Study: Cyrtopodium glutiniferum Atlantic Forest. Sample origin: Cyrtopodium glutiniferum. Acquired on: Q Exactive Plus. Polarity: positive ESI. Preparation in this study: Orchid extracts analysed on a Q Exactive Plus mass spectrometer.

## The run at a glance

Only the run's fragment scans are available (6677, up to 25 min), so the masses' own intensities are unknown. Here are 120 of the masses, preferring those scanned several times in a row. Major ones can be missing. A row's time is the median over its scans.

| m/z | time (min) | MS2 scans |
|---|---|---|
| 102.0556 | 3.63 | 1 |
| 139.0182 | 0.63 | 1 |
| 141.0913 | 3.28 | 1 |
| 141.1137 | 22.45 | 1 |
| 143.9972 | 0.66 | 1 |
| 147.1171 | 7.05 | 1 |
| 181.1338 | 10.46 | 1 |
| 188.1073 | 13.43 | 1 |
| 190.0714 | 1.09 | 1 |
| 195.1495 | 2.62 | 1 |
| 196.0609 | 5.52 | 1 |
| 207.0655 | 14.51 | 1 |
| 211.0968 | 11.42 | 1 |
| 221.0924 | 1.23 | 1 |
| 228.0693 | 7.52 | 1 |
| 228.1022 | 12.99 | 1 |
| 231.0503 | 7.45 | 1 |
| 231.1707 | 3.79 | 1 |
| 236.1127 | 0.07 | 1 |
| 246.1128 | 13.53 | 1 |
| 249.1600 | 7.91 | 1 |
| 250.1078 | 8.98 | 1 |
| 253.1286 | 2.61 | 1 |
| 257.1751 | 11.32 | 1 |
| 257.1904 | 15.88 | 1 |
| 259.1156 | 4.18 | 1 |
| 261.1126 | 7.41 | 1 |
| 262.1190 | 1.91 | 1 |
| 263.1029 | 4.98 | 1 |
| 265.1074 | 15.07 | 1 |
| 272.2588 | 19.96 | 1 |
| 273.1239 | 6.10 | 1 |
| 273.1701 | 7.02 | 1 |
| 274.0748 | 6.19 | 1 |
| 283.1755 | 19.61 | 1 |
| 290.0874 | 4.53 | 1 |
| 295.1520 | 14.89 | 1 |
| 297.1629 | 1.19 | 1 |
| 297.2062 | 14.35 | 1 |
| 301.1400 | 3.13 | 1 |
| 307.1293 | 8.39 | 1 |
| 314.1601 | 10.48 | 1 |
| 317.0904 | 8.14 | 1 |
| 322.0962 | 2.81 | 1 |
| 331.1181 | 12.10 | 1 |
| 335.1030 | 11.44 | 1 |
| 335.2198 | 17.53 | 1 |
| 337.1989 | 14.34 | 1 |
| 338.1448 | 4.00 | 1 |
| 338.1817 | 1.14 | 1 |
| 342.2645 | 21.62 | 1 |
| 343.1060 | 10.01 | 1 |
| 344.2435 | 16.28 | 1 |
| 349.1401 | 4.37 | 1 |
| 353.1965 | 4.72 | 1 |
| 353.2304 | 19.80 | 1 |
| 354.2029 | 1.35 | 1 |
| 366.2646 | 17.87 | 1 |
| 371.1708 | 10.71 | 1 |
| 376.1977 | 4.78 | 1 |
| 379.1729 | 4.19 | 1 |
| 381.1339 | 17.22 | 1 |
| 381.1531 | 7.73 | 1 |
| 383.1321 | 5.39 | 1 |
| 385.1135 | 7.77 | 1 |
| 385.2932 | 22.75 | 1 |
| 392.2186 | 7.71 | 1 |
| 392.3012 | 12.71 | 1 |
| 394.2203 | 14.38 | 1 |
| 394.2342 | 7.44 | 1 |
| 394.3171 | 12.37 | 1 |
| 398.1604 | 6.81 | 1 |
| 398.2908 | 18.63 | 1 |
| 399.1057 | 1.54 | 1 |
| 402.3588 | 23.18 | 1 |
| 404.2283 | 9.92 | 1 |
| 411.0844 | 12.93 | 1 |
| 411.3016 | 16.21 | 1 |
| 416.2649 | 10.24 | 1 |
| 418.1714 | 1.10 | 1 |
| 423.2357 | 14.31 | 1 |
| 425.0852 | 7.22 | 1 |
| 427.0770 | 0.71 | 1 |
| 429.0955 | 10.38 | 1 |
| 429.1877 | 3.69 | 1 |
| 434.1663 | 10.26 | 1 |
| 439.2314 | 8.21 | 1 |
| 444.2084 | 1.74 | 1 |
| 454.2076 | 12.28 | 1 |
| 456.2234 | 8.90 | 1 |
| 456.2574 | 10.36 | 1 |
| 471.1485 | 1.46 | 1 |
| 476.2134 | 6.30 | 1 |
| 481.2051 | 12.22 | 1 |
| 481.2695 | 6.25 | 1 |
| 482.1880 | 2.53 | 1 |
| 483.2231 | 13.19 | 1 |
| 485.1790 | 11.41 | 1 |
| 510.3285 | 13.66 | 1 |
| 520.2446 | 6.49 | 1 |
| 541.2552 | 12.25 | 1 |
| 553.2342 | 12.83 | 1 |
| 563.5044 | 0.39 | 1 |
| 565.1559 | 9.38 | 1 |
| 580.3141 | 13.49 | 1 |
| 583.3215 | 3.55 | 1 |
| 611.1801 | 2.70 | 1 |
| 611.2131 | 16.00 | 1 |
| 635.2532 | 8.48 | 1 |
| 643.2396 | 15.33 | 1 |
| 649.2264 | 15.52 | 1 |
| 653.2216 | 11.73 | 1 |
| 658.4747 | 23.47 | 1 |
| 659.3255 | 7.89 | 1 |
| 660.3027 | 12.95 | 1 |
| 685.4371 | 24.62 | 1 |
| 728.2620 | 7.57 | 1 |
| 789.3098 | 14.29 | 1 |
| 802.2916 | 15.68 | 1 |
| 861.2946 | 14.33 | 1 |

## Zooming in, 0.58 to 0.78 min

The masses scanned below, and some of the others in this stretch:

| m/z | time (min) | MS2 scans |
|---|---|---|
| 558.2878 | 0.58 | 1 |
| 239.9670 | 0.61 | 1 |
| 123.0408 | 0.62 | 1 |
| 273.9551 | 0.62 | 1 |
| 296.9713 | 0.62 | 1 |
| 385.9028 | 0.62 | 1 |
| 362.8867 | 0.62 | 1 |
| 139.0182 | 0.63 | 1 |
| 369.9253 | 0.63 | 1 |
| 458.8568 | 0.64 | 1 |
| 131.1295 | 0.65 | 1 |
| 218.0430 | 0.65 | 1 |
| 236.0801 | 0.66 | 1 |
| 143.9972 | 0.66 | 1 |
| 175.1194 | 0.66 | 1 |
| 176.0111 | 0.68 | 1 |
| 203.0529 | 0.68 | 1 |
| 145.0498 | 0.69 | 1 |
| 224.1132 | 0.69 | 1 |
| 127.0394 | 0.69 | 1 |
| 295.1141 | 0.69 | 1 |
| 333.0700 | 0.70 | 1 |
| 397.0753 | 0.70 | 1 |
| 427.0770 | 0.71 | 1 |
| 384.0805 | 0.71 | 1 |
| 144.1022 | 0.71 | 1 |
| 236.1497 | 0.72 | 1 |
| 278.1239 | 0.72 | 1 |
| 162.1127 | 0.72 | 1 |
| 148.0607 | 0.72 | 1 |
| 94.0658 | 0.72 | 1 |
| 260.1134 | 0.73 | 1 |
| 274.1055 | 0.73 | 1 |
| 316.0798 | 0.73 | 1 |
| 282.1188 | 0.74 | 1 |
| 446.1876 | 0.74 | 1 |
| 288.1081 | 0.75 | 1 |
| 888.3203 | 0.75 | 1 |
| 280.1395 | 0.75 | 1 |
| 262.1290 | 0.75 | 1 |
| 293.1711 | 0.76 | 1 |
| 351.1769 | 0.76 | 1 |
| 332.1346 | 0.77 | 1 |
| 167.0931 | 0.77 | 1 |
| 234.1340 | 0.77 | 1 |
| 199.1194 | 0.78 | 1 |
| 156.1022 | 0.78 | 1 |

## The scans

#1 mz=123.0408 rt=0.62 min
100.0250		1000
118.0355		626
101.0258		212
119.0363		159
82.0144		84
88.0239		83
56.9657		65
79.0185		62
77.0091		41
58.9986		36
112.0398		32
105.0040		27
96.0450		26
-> Likely magnesium adduct ion: MgC4H7N2O+. Estimated probability 0.89.

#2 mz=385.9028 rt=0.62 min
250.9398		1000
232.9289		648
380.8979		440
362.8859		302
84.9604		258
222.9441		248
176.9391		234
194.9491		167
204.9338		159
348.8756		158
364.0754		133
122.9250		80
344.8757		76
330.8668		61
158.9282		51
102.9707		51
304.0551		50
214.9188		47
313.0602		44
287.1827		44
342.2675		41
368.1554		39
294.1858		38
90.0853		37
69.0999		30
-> Reads as inorganic or metal-containing ion. Estimated probability 0.80.

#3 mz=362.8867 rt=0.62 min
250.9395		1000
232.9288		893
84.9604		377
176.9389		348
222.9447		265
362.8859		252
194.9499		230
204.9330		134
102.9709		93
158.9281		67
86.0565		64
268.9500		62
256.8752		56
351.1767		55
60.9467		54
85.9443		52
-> Reads as inorganic or metal-containing ion. Estimated probability 0.80.

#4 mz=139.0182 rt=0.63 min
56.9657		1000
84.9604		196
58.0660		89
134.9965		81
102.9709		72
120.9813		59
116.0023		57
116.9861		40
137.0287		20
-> Reads as inorganic or metal-containing ion. This scan alone may not settle the call. Estimated probability 0.78.

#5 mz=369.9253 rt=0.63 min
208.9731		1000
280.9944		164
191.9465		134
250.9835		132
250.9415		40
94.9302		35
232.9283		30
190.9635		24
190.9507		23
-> Reads as inorganic or metal-containing ion. Estimated probability 0.65.

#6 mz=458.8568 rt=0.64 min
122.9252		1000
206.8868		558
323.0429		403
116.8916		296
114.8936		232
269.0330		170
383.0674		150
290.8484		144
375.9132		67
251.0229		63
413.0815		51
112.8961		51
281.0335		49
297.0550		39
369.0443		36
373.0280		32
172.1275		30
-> Reads as inorganic or metal-containing ion. This scan alone may not settle the call. Estimated probability 0.78.

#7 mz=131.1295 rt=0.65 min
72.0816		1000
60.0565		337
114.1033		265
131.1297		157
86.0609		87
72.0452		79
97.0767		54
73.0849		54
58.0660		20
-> Neutral formula C5H14N4 ([M+H]+); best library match Agmatine, SMILES N(CCCCN)C(=N)N. Class: Organic nitrogen compounds > Organonitrogen compounds.
Peak assignments:
- 131.1297 = precursor
- 114.1033 = C5H12N3+
- 72.0816 = C4H10N+ (*CCCCN)

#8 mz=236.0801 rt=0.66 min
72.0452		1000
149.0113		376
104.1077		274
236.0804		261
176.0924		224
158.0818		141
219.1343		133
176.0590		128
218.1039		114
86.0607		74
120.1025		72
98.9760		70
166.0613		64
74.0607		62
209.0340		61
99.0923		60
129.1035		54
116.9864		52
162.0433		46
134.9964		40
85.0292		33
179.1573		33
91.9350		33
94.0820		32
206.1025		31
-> Precursor loses C2H4O2 to 176.0590. By mass alone: 158.0818 C7H12NO3+, 129.1035 C6H13N2O+, 120.1025 C5H14NO2+, 104.1077 C5H14NO+, 99.0923 C5H11N2+, 86.0607 C4H8NO+, 74.0607 C3H8NO+, 72.0452 C3H6NO+. Commonly read as 104.1077 (choline), though other structures fit.

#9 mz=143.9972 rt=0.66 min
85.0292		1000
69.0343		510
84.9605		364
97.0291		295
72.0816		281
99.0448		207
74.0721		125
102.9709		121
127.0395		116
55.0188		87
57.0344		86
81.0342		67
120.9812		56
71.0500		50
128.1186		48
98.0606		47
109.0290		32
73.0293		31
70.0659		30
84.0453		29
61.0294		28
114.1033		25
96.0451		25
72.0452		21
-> By mass alone: 97.0291 C5H5O2+, 81.0342 C5H5O+, 69.0343 C4H5O+.

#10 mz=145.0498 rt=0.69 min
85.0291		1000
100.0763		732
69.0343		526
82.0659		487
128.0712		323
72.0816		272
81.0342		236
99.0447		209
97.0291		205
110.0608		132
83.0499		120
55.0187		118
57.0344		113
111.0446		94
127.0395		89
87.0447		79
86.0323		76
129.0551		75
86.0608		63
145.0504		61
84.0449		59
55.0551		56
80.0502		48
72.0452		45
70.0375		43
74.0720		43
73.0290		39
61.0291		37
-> Ion formula C6H9O4+; adduct and structure open. This scan alone may not settle the call. Estimated probability 0.98.
Peak assignments:
- 145.0504 = precursor
- 127.0395 = C6H7O3+
- 99.0447 = C5H7O2+
- 97.0291 = C5H5O2+
- 87.0447 = C4H7O2+
- 85.0291 = C4H5O2+
- 83.0499 = C5H7O+
- 81.0342 = C5H5O+
- 69.0343 = C4H5O+
- 57.0344 = C3H5O+
- 55.0551 = C4H7+
- 55.0187 = C3H3O+

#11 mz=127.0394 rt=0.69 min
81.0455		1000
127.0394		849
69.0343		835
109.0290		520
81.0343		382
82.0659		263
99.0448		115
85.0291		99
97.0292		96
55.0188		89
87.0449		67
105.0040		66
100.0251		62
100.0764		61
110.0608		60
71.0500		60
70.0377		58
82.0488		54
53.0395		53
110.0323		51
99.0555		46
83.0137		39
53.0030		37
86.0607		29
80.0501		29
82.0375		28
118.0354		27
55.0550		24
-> Ion formula C6H7O3+; adduct and structure open. Estimated probability 1.00.
Peak assignments:
- 127.0394 = precursor
- 109.0290 = C6H5O2+
- 99.0448 = C5H7O2+
- 97.0292 = C5H5O2+
- 85.0291 = C4H5O2+
- 81.0343 = C5H5O+
- 71.0500 = C4H7O+
- 69.0343 = C4H5O+
- 55.0188 = C3H3O+
- 53.0395 = C4H5+

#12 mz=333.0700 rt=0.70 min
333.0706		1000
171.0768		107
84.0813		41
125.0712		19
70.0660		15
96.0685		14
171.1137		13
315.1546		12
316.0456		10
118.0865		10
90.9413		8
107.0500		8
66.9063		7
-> Likely formula C10H18N2O8 ([M+K]+, ion C10H18KN2O8+). Another ion of the same compound would help confirm this. Estimated probability 0.89.
Peak assignments:
- 333.0706 = precursor
- 316.0456 = C10H15KNO8+
- 171.1137 = C8H15N2O2+
- 171.0768 = C7H11N2O3+
- 125.0712 = C6H9N2O+
- 118.0865 = C5H12NO2+
- 107.0500 = C7H7O+
- 84.0813 = C5H10N+
- 70.0660 = C4H8N+

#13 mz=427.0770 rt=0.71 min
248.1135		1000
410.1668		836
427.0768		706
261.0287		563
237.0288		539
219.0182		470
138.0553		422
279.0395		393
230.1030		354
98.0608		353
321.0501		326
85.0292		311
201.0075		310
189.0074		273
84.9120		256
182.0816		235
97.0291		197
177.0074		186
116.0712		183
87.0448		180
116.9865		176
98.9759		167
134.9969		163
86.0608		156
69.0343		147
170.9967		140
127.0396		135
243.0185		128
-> By mass alone: 138.0553 C7H8NO2+, 127.0396 C6H7O3+, 116.0712 C5H10NO2+, 98.0608 C5H8NO+, 97.0291 C5H5O2+, 87.0448 C4H7O2+, 86.0608 C4H8NO+, 85.0292 C4H5O2+, 69.0343 C4H5O+.

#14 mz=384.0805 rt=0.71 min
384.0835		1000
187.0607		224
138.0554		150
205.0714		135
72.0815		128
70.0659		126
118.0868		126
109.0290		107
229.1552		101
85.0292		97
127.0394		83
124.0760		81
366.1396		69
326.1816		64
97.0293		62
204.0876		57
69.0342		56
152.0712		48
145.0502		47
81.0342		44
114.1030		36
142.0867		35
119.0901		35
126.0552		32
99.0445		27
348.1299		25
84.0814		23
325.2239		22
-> Tentative formulas, best first: C11H19N3O10P+ 0.22. By mass alone: 152.0712 C8H10NO2+, 145.0502 C6H9O4+, 142.0867 C7H12NO2+, 138.0554 C7H8NO2+, 127.0394 C6H7O3+, 126.0552 C6H8NO2+, 124.0760 C7H10NO+, 118.0868 C5H12NO2+, 114.1030 C5H12N3+, 109.0290 C6H5O2+, 99.0445 C5H7O2+, 97.0293 C5H5O2+, 85.0292 C4H5O2+, 84.0814 C5H10N+, 81.0342 C5H5O+, 72.0815 C4H10N+, 70.0659 C4H8N+, 69.0342 C4H5O+. Commonly read as 70.0659 (proline immonium), though other structures fit.

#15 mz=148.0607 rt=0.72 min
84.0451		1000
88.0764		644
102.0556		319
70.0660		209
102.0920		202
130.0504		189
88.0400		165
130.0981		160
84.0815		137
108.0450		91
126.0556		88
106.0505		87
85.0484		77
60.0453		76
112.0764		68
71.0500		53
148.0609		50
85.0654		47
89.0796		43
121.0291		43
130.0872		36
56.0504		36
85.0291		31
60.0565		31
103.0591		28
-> Likely formula C5H9NO4 ([M+H]+, ion C5H10NO4+). This scan alone may not settle the call. Estimated probability 0.91.
Structure candidates for C5H9NO4 [M+H]+, most likely first:
- 0.15 glutamic acid, NC(CCC(=O)O)C(=O)O
- 0.85 not listed
Peak assignments:
- 148.0609 = precursor
- 130.0504 = C5H8NO3+
- 106.0505 = C3H8NO3+
- 102.0556 = C4H8NO2+
- 88.0400 = C3H6NO2+
- 84.0451 = C4H6NO+
- 71.0500 = C4H7O+
- 70.0660 = C4H8N+
- 60.0453 = C2H6NO+

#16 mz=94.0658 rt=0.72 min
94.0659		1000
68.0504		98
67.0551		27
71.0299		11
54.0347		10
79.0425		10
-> Best ion formula, uncertain: C6H8N+. Estimated probability 0.83.
Peak assignments:
- 94.0659 = precursor
- 79.0425 = C5H5N+•
- 68.0504 = C4H6N+
- 67.0551 = C5H7+
- 54.0347 = C3H4N+

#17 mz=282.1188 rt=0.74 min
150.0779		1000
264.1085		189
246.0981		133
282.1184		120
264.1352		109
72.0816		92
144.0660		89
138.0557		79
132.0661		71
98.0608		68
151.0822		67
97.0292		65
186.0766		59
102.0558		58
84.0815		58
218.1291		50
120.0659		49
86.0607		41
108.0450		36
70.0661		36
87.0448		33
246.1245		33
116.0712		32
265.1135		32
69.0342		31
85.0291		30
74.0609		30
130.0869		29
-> Ion formula C10H20NO8+; adduct and structure open. This scan alone may not settle the call. Estimated probability 0.97.
Peak assignments:
- 282.1184 = precursor
- 264.1085 = C10H18NO7+
- 246.0981 = C10H16NO6+
- 186.0766 = C8H12NO4+
- 150.0779 = C5H12NO4+
- 144.0660 = C6H10NO3+
- 138.0557 = C7H8NO2+
- 132.0661 = C5H10NO3+
- 120.0659 = C4H10NO3+
- 102.0558 = C4H8NO2+
- 98.0608 = C5H8NO+
- 97.0292 = C5H5O2+
- 86.0607 = C4H8NO+
- 84.0815 = C5H10N+
- 72.0816 = C4H10N+

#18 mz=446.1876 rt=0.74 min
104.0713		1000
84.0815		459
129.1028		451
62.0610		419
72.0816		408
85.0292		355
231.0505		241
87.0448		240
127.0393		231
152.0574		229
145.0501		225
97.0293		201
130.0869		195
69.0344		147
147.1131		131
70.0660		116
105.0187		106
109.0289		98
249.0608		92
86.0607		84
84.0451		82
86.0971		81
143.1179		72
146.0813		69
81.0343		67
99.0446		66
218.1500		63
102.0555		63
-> By mass alone: 147.1131 C6H15N2O2+, 145.0501 C6H9O4+, 130.0869 C6H12NO2+, 129.1028 C6H13N2O+, 127.0393 C6H7O3+, 109.0289 C6H5O2+, 105.0187 C3H5O4+, 104.0713 C4H10NO2+, 102.0555 C4H8NO2+, 99.0446 C5H7O2+, 97.0293 C5H5O2+, 87.0448 C4H7O2+, 86.0971 C5H12N+, 86.0607 C4H8NO+, 85.0292 C4H5O2+, 84.0815 C5H10N+, 84.0451 C4H6NO+, 81.0343 C5H5O+, 72.0816 C4H10N+, 70.0660 C4H8N+. Commonly read as 84.0815 (lysine or pipecolate immonium), though other structures fit.

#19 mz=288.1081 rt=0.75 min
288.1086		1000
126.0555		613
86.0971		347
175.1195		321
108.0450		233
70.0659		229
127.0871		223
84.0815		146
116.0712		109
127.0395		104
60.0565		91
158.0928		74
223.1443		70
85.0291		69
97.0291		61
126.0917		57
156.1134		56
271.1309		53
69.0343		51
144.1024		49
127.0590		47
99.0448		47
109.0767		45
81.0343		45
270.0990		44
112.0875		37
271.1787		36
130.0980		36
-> Likely formula C12H17NO7 ([M+H]+, ion C12H18NO7+). Estimated probability 0.79.
Peak assignments:
- 288.1086 = precursor
- 270.0990 = C12H16NO6+
- 144.1024 = C7H14NO2+
- 127.0395 = C6H7O3+
- 126.0917 = C7H12NO+
- 126.0555 = C6H8NO2+
- 116.0712 = C5H10NO2+
- 108.0450 = C6H6NO+
- 99.0448 = C5H7O2+
- 97.0291 = C5H5O2+
- 86.0971 = C5H12N+
- 85.0291 = C4H5O2+
- 84.0815 = C5H10N+
- 81.0343 = C5H5O+
- 70.0659 = C4H8N+
- 69.0343 = C4H5O+

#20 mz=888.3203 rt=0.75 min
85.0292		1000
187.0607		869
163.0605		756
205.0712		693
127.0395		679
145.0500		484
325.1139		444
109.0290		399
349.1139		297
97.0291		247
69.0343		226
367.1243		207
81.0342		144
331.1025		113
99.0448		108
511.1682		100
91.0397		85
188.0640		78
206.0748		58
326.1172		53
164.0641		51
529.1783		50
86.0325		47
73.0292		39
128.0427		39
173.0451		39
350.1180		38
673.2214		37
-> Likely formula C32H54O27 ([M+NH4]+, ion C32H58NO27+). Estimated probability 0.86.
Peak assignments:
- 529.1783 = C20H33O16+
- 511.1682 = C20H31O15+
- 349.1139 = C14H21O10+
- 325.1139 = C12H21O10+
- 205.0712 = C8H13O6+
- 187.0607 = C8H11O5+
- 163.0605 = C6H11O5+
- 145.0500 = C6H9O4+
- 127.0395 = C6H7O3+
- 109.0290 = C6H5O2+
- 99.0448 = C5H7O2+
- 97.0291 = C5H5O2+
- 91.0397 = C3H7O3+
- 85.0292 = C4H5O2+
- 81.0342 = C5H5O+
- 69.0343 = C4H5O+

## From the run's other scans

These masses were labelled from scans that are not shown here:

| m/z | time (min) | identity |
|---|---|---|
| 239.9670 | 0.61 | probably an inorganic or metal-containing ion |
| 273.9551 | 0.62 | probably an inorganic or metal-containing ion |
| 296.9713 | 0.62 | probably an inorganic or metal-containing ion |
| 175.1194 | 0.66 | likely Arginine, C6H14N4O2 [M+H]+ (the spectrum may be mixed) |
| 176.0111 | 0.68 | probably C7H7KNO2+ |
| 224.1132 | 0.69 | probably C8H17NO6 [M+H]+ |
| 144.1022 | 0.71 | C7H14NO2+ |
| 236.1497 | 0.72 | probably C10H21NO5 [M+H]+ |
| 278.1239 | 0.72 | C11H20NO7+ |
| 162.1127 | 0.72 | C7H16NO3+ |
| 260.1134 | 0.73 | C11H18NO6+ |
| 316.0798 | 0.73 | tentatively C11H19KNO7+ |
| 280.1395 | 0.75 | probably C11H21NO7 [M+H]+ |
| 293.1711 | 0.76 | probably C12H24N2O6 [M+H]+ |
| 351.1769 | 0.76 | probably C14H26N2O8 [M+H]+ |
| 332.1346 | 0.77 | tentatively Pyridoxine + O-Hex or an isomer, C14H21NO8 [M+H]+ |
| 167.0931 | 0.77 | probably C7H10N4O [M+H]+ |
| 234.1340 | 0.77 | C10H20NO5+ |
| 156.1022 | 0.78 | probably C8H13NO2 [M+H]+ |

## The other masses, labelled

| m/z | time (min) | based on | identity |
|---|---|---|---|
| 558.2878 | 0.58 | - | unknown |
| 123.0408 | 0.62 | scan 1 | probably a magnesium adduct ion |
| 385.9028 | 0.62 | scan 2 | probably an inorganic or metal-containing ion |
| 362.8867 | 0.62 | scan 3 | probably an inorganic or metal-containing ion |
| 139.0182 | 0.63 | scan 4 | probably an inorganic or metal-containing ion |
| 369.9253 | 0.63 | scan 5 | probably an inorganic or metal-containing ion |
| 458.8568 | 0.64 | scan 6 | probably an inorganic or metal-containing ion |
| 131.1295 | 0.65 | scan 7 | putatively Agmatine, C5H14N4 [M+H]+ |
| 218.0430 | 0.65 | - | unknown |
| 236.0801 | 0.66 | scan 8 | unknown |
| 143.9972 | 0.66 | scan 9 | unknown |
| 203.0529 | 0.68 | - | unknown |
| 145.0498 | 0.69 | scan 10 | probably C6H9O4+ |
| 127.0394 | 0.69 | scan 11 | C6H7O3+ |
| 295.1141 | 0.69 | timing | probably [M+H]+ of the molecule that gives 333.0700 (C10H18N2O8) |
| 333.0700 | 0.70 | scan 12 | probably C10H18N2O8 [M+K]+ |
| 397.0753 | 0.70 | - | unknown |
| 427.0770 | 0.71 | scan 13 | unknown |
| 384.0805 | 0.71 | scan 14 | unknown |
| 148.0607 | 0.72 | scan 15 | probably C5H9NO4 [M+H]+ |
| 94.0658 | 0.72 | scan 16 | tentatively C6H8N+ |
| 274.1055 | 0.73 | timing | probably [M+K]+ of the molecule that gives 236.1497 (C10H21NO5) |
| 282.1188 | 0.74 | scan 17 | probably C10H20NO8+ |
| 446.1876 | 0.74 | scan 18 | unknown |
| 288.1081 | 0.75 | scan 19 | probably C12H17NO7 [M+H]+ |
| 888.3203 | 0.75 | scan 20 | probably C32H54O27 [M+NH4]+ |
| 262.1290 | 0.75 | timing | probably [M+H-H2O]+ of the molecule that gives 280.1395 (C11H21NO7) |
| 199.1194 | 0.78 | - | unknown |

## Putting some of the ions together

- At 0.70 min, 2 masses probably come from one molecule, C10H18N2O8: 333.0700 [M+K]+ and 295.1141 [M+H]+.
- At 0.72 min, 2 masses probably come from one molecule, C10H21NO5: 236.1497 [M+H]+ and 274.1055 [M+K]+.
- At 0.75 min, 2 masses probably come from one molecule, C11H21NO7: 280.1395 [M+H]+ and 262.1290 [M+H-H2O]+.